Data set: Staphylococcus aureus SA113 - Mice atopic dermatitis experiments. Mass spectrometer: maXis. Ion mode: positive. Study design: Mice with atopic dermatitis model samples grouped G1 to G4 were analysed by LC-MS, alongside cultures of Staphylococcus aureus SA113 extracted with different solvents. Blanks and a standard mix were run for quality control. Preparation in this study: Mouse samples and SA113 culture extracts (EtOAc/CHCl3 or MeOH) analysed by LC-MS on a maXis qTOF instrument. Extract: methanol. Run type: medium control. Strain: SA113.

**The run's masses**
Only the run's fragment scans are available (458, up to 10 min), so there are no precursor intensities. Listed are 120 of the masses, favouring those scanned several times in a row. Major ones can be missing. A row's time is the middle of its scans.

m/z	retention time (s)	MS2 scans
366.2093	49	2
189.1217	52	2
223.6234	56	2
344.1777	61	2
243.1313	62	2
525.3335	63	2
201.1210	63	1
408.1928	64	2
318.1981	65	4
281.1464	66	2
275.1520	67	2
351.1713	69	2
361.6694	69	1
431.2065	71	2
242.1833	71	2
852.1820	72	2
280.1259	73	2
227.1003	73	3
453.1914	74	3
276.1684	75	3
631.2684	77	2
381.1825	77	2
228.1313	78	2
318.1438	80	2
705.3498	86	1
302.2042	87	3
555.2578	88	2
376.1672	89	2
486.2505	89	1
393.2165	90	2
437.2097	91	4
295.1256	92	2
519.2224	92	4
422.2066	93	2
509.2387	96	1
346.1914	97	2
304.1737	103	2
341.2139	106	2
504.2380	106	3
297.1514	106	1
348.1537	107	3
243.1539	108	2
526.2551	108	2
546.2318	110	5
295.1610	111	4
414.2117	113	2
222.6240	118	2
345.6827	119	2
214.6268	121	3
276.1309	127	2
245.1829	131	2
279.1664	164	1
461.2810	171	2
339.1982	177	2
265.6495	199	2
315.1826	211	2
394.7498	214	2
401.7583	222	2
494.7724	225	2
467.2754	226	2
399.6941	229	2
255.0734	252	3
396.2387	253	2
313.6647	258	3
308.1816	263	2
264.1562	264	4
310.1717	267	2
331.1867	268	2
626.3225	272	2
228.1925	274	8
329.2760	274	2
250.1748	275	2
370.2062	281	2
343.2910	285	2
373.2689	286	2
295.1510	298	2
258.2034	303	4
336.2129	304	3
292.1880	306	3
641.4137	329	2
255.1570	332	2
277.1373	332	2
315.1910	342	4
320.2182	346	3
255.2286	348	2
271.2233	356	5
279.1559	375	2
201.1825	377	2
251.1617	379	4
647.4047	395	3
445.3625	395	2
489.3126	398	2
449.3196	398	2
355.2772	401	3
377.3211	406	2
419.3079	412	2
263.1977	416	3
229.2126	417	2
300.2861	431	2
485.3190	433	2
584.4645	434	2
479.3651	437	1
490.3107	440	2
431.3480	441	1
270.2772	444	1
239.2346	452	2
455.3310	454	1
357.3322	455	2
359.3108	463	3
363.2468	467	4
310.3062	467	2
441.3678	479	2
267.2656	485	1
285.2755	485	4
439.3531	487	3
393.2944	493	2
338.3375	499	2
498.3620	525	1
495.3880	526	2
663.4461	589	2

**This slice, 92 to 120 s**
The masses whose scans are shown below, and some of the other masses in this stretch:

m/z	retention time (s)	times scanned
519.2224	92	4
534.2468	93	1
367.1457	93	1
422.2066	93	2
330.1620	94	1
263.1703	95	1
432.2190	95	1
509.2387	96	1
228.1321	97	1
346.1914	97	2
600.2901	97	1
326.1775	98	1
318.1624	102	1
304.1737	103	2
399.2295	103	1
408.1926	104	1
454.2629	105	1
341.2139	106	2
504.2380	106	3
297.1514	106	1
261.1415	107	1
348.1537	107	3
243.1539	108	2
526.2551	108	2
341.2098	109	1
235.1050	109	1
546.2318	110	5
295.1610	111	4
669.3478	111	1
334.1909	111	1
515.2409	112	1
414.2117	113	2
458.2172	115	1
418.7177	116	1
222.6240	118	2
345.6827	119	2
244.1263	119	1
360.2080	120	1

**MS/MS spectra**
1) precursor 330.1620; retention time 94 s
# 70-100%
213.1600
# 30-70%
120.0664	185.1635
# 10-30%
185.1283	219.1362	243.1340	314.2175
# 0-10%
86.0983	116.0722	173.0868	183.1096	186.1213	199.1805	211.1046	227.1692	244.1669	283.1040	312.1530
Low-mass fragments fit 86.0983 C5H12N+. Formula candidates: C14H24N3O6+, score 0.16.

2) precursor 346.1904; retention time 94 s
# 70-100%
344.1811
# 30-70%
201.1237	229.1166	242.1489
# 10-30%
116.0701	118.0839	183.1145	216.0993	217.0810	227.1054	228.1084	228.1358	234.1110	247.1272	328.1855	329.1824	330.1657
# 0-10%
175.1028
Neutral losses: H2O to 328.1855. Low-mass fragments fit 116.0701 C5H10NO2+.

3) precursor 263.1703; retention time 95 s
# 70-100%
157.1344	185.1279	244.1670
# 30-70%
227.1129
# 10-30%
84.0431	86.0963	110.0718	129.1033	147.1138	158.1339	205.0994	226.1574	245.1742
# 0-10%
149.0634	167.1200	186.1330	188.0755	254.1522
Low-mass fragments fit 86.0963 C5H12N+. Often a marker: 86.0963 (leucine or isoleucine immonium); isomers are possible.

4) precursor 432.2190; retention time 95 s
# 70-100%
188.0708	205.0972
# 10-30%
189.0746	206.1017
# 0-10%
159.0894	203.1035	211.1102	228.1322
[M+H]+ of C21H29N5O5; a weak lead is CC(C)CC(NC(=O)C(N)CC(N)=O)C(=O)NC(Cc1c[nH]c2ccccc12)C(=O)O or something close to it. Class: Polypeptides.
Peak formulas, by exact mass:
- m/z 188.0708 C11H10NO2+
- m/z 203.1035 C8H15N2O4+
- m/z 205.0972 C11H13N2O2+
- m/z 228.1322 C5H18N5O5+
Candidates for C21H29N5O5 [M+H]+, with the chance of each:
- CC(C)CC(NC(=O)C(N)CC(N)=O)C(=O)NC(Cc1c[nH]c2ccccc12)C(=O)O: 0.23
- CCC(C)C(NC(=O)C(N)CC(N)=O)C(=O)NC(Cc1c[nH]c2ccccc12)C(=O)O: 0.07
- other: 0.70

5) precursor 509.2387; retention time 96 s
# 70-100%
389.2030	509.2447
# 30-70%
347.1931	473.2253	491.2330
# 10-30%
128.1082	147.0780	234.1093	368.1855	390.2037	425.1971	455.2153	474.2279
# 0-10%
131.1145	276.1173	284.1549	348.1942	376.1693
Neutral losses: H2O to 491.2330, 2 H2O to 473.2253, 3 H2O to 455.2153, C6H10O5 to 347.1931.

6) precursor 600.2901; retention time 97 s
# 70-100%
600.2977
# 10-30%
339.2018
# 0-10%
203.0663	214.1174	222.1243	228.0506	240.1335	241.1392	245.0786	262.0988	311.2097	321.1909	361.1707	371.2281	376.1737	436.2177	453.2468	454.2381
C25H42N7O10+; most likely C25H41N7O10 as [M+H]+. No structure assigned. Class: Peptidomimetics.
Peak formulas, by exact mass:
- m/z 222.1243 C11H16N3O2+
- m/z 240.1335 C11H18N3O3+
- m/z 600.2977 C25H42N7O10+ precursor
Candidates for C25H41N7O10 [M+H]+, with the chance of each:
- CC(C)C(NC(=O)C(CCCCN)NC(=O)C1CCC(=O)N1)C(=O)NC(CC(N)=O)C(=O)NC(CCC(=O)O)C(=O)O (in silico): 0.15
- other: 0.85

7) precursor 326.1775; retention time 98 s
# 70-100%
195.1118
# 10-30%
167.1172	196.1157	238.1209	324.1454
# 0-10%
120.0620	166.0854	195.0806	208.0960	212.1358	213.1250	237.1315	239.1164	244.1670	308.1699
No confident match or formula.

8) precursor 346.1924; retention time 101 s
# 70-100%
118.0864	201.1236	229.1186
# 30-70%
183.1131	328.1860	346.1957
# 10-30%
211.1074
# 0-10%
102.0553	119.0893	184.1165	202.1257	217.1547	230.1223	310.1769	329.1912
Neutral losses: H2O to 328.1860. Low-mass fragments fit 118.0864 C5H12NO2+, 102.0553 C4H8NO2+.

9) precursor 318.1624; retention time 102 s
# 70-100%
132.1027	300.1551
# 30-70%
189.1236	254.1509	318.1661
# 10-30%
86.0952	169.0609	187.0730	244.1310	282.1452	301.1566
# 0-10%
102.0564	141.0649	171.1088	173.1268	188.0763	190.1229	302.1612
C13H24N3O6+; most likely C13H23N3O6 as [M+H]+. No structure assigned.
Peak formulas, by exact mass:
- m/z 86.0952 C5H12N+
- m/z 102.0564 C4H8NO2+
- m/z 132.1027 C6H14NO2+
- m/z 141.0649 C6H9N2O2+
- m/z 169.0609 C7H9N2O3+
- m/z 187.0730 C7H11N2O4+
- m/z 189.1236 C8H17N2O3+
- m/z 190.1229 C12H16NO+
- m/z 244.1310 C10H18N3O4+ (loss of C3H6O2)
- m/z 254.1509 C12H20N3O3+ (loss of CH2O2 + H2O)
- m/z 282.1452 C13H20N3O4+ (loss of 2 H2O)
- m/z 300.1551 C13H22N3O5+ (loss of H2O)
- m/z 318.1661 C13H24N3O6+ precursor
Candidates for C13H23N3O6 [M+H]+, with the chance of each:
- Glu-Gly-Leu, CC(C)CC(NC(=O)CNC(=O)C(N)CCC(=O)O)C(=O)O: 0.09
- Glu-Gly-Ile, CCC(C)C(NC(=O)CNC(=O)C(N)CCC(=O)O)C(=O)O: 0.06
- other: 0.85

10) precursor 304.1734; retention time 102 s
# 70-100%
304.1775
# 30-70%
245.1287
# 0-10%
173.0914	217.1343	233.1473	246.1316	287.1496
Likely N=C(N)NCCCC1NC(=O)C(Cc2ccccc2)NC1=O or a close isomer (C15H21N5O2, [M+H]+). Class: Carboxylic acids and derivatives. This scan alone may not settle the call.
Peak formulas, by exact mass:
- m/z 217.1343 C13H17N2O+ (loss of C2H5N3O)
- m/z 245.1287 C14H17N2O2+ (loss of CH5N3)
- m/z 287.1496 C15H19N4O2+ (loss of NH3)
- m/z 304.1775 C15H22N5O2+ precursor

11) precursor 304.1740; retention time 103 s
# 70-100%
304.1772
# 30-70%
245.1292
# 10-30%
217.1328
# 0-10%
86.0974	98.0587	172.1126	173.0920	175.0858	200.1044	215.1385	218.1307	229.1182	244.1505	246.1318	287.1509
Likely N=C(N)NCCCC1NC(=O)C(Cc2ccccc2)NC1=O or a close isomer (C15H21N5O2, [M+H]+). Class: Carboxylic acids and derivatives.
Peak formulas, by exact mass:
- m/z 86.0974 C5H12N+
- m/z 172.1126 C12H14N+
- m/z 245.1292 C14H17N2O2+ (loss of CH5N3)
- m/z 287.1509 C15H19N4O2+ (loss of NH3)
- m/z 304.1772 C15H22N5O2+ precursor

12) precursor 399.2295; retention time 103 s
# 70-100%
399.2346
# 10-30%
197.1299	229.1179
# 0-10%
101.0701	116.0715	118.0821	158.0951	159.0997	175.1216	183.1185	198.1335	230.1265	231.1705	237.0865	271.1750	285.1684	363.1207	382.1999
Low-mass fragments fit 116.0715 C5H10NO2+, 101.0701 C4H9N2O+. Formula candidates: C20H35N2O4S+, score 0.46; C17H31N6O5+, score 0.09.

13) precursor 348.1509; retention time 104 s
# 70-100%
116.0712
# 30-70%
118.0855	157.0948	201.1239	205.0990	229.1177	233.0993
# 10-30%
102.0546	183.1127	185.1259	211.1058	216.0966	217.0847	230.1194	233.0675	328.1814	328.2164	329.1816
Low-mass fragments fit 118.0855 C5H12NO2+, 116.0712 C5H10NO2+, 102.0546 C4H8NO2+.

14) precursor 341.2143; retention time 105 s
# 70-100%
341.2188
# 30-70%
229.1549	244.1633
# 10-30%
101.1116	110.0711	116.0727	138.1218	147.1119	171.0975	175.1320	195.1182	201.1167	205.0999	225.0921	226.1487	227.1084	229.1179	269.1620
Low-mass fragments fit 147.1119 C6H15N2O2+.

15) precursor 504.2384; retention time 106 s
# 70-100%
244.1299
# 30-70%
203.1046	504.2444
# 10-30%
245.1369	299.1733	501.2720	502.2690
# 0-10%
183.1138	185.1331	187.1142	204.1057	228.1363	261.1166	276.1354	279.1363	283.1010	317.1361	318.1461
C24H34N5O7+; most likely C24H33N5O7 as [M+H]+. No structure assigned. Class: Polypeptides. This scan alone may not settle the call.
Peak formulas, by exact mass:
- m/z 183.1138 C9H15N2O2+
- m/z 185.1331 C14H17+
- m/z 203.1046 C8H15N2O4+
- m/z 244.1299 C10H18N3O4+
- m/z 261.1166 C16H13N4+
- m/z 276.1354 C14H18N3O3+
- m/z 318.1461 C16H20N3O4+
- m/z 504.2444 C24H34N5O7+ precursor
Candidates for C24H33N5O7 [M+H]+, with the chance of each:
- NC(=O)CCC(NC(=O)C1CCCN1C(=O)C(Cc1ccc(O)cc1)NC(=O)C1CCCN1)C(=O)O (in silico): 0.17
- other: 0.83

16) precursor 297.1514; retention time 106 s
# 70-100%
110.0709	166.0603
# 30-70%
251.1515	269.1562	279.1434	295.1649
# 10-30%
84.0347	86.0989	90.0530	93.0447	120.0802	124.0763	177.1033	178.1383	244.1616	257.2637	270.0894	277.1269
Neutral losses: H2O to 279.1434.

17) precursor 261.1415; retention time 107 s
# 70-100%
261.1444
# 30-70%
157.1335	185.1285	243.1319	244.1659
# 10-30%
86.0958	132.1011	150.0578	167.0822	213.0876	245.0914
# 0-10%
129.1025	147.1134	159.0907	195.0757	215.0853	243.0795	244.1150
C11H21N2O5+; most likely C11H20N2O5 as [M+H]+. No structure assigned. Class: Carboxylic acids and derivatives.
Peak formulas, by exact mass:
- m/z 86.0958 C5H12N+
- m/z 129.1025 C6H13N2O+
- m/z 132.1011 C6H14NO2+
- m/z 147.1134 C6H15N2O2+
- m/z 157.1335 C8H17N2O+
- m/z 159.0907 C10H11N2+
- m/z 167.0822 C8H11N2O2+
- m/z 185.1285 C9H17N2O2+ (loss of C2H4O3)
- m/z 195.0757 C9H11N2O3+
- m/z 213.0876 C9H13N2O4+
- m/z 261.1444 C11H21N2O5+ precursor

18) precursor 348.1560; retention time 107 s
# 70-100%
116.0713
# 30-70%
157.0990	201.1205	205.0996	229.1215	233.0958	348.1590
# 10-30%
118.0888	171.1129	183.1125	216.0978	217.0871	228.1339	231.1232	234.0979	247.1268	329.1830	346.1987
Tentative composition C14H26N3O5S+.
Peak formulas, by exact mass:
- m/z 116.0713 C5H10NO2+
- m/z 157.0990 C7H13N2O2+
- m/z 171.1129 C8H15N2O2+
- m/z 183.1125 C9H15N2O2+
- m/z 216.0978 C8H14N3O4+
- m/z 217.0871 C13H13O3+
- m/z 228.1339 C10H18N3O3+
- m/z 233.0958 C9H17N2O3S+
- m/z 348.1590 C14H26N3O5S+ precursor
Candidates for C14H25N3O5S [M+H]+, with the chance of each:
- Thr-Met-Pro, CSCCC(NC(=O)C(N)C(C)O)C(=O)N1CCCC1C(=O)O: 0.14
- other: 0.86

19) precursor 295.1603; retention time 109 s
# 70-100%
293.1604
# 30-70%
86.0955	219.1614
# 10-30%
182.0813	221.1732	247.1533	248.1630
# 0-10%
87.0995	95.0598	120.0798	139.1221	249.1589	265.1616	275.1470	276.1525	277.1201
Ion formula C15H23N2O4+; adduct and structure open.

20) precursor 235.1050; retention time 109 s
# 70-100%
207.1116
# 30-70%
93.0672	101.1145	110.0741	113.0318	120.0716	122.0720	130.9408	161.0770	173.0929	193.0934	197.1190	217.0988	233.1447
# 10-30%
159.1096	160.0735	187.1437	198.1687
Tentative composition C12H15N2O3+. This scan alone may not settle the call.

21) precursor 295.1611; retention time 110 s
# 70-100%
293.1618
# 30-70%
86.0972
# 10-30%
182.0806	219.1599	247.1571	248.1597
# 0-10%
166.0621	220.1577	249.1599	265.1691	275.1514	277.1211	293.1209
Ion formula C15H23N2O4+; adduct and structure open.

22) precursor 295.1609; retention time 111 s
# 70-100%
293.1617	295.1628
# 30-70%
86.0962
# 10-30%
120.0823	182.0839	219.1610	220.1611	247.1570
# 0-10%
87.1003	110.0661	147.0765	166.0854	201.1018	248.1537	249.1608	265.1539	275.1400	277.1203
Ion formula C15H23N2O4+; adduct and structure open.

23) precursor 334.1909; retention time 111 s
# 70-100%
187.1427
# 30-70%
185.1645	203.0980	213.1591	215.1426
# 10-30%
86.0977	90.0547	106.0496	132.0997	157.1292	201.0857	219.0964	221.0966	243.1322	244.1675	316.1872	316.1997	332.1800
Neutral losses: C3H9NO2 to 243.1322. Low-mass fragments fit 106.0496 C3H8NO3+, 90.0547 C3H8NO2+, 86.0977 C5H12N+.

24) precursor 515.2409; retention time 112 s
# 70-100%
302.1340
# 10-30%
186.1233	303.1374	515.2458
C21H35N6O9+; most likely C21H34N6O9 as [M+H]+. No structure assigned. Class: Carboxylic acids and derivatives.
Peak formulas, by exact mass:
- m/z 186.1233 C8H16N3O2+
- m/z 515.2458 C21H35N6O9+ precursor
Candidates for C21H34N6O9 [M+H]+, with the chance of each:
- CC(C)C(NC(=O)C(N)CC(N)=O)C(=O)N1CCCC1C(=O)NCC(=O)NC(CCC(=O)O)C(=O)O (in silico): 0.21
- other: 0.79

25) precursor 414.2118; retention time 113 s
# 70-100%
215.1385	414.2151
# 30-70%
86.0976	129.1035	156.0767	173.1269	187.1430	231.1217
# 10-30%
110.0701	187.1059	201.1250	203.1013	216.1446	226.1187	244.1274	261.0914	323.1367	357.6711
Low-mass fragments fit 86.0976 C5H12N+. Often a marker: 86.0976 (leucine or isoleucine immonium); isomers are possible.

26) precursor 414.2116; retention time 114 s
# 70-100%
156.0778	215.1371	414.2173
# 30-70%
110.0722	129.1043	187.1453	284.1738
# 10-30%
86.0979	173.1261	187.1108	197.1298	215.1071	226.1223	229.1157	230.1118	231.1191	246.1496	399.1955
Low-mass fragments fit 86.0979 C5H12N+. Often a marker: 86.0979 (leucine or isoleucine immonium); isomers are possible.

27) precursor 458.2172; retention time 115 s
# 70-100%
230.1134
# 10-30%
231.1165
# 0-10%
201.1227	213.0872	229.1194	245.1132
C19H32N5O8+; most likely C19H31N5O8 as [M+H]+. No structure assigned.
Peak formulas, by exact mass:
- m/z 201.1227 C9H17N2O3+
- m/z 213.0872 C9H13N2O4+
- m/z 229.1194 C10H17N2O4+
- m/z 230.1134 C9H16N3O4+
- m/z 245.1132 C10H17N2O5+
Candidates for C19H31N5O8 [M+H]+, with the chance of each:
- CC(C)C(NC(=O)C(N)CCC(=O)O)C(=O)N1CCCC1C(=O)NC(CC(N)=O)C(=O)O (in silico): 0.19
- other: 0.81

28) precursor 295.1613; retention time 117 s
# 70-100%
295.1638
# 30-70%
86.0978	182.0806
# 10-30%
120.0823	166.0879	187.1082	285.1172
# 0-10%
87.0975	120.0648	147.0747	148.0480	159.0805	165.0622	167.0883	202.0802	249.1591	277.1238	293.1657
Likely H-Leu-Tyr-OH, CC(C)CC(N)C(=O)NC(Cc1ccc(O)cc1)C(=O)O or a close isomer (C15H22N2O4, [M+H]+). Class: Carboxylic acids and derivatives. This scan alone may not settle the call.
Peak formulas, by exact mass:
- m/z 86.0978 C5H12N+
- m/z 120.0648 C4H10NO3+
- m/z 120.0823 C8H10N+
- m/z 159.0805 C11H11O+
- m/z 166.0879 C9H12NO2+
- m/z 182.0806 C9H12NO3+
- m/z 187.1082 C8H15N2O3+
- m/z 249.1591 C14H21N2O2+ (loss of CH2O2)
- m/z 295.1638 C15H23N2O4+ precursor
Candidates for C15H22N2O4 [M+H]+, with the chance of each:
- H-Leu-Tyr-OH, CC(C)CC(N)C(=O)NC(Cc1ccc(O)cc1)C(=O)O: 0.21
- Ile-Tyr, CCC(C)C(N)C(=O)NC(Cc1ccc(O)cc1)C(=O)O: 0.07
- other: 0.72

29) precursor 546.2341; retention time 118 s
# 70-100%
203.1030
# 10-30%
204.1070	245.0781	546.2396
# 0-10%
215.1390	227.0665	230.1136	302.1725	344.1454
C22H36N5O11+; most likely C22H35N5O11 as [M+H]+. No structure assigned. This scan alone may not settle the call.
Peak formulas, by exact mass:
- m/z 203.1030 C8H15N2O4+
- m/z 215.1390 C10H19N2O3+
- m/z 227.0665 C9H11N2O5+
- m/z 230.1136 C9H16N3O4+
- m/z 245.0781 C9H13N2O6+
- m/z 302.1725 C13H24N3O5+
- m/z 546.2396 C22H36N5O11+ precursor
Candidates for C22H35N5O11 [M+H]+, with the chance of each:
- CC(C)C(NC(=O)C(N)CC(=O)O)C(=O)N1CCCC1C(=O)NC(CO)C(=O)NC(CCC(=O)O)C(=O)O (in silico): 0.15
- other: 0.85

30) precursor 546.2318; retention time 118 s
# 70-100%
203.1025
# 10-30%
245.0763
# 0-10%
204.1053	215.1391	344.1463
Tentative composition C22H36N5O11+. This scan alone may not settle the call.
Peak formulas, by exact mass:
- m/z 203.1025 C8H15N2O4+
- m/z 215.1391 C10H19N2O3+
- m/z 245.0763 C9H13N2O6+
- m/z 344.1463 C14H22N3O7+
Candidates for C22H35N5O11 [M+H]+, with the chance of each:
- CC(C)C(NC(=O)C(N)CC(=O)O)C(=O)N1CCCC1C(=O)NC(CO)C(=O)NC(CCC(=O)O)C(=O)O (in silico): 0.12
- other: 0.88

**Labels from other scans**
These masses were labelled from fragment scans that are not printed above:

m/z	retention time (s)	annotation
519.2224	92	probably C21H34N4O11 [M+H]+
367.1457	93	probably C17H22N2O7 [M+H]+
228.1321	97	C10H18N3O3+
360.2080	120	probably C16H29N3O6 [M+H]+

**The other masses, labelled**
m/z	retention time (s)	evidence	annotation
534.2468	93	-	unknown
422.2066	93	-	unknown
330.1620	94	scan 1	unknown
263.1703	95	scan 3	unknown
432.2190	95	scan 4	tentatively CC(C)CC(NC(=O)C(N)CC(N)=O)C(=O)NC(Cc1c[nH]c2ccccc12)C(=O)O or an isomer, C21H29N5O5 [M+H]+
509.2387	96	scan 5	unknown
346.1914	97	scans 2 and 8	unknown
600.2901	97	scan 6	probably C25H41N7O10 [M+H]+
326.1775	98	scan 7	unknown
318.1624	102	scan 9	probably C13H23N3O6 [M+H]+
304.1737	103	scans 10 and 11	likely N=C(N)NCCCC1NC(=O)C(Cc2ccccc2)NC1=O or an isomer, C15H21N5O2 [M+H]+
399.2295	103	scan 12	unknown
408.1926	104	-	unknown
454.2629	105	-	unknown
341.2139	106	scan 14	unknown
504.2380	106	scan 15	probably C24H33N5O7 [M+H]+
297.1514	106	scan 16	unknown
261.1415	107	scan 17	probably C11H20N2O5 [M+H]+
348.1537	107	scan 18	tentatively C14H26N3O5S+
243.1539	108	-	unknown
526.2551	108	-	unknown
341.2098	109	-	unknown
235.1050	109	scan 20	tentatively C12H15N2O3+
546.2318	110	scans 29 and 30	probably C22H35N5O11 [M+H]+
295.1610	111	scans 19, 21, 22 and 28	likely H-Leu-Tyr-OH or an isomer, C15H22N2O4 [M+H]+
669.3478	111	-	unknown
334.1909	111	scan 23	unknown
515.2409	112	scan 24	probably C21H34N6O9 [M+H]+
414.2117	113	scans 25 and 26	unknown
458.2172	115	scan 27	probably C19H31N5O8 [M+H]+
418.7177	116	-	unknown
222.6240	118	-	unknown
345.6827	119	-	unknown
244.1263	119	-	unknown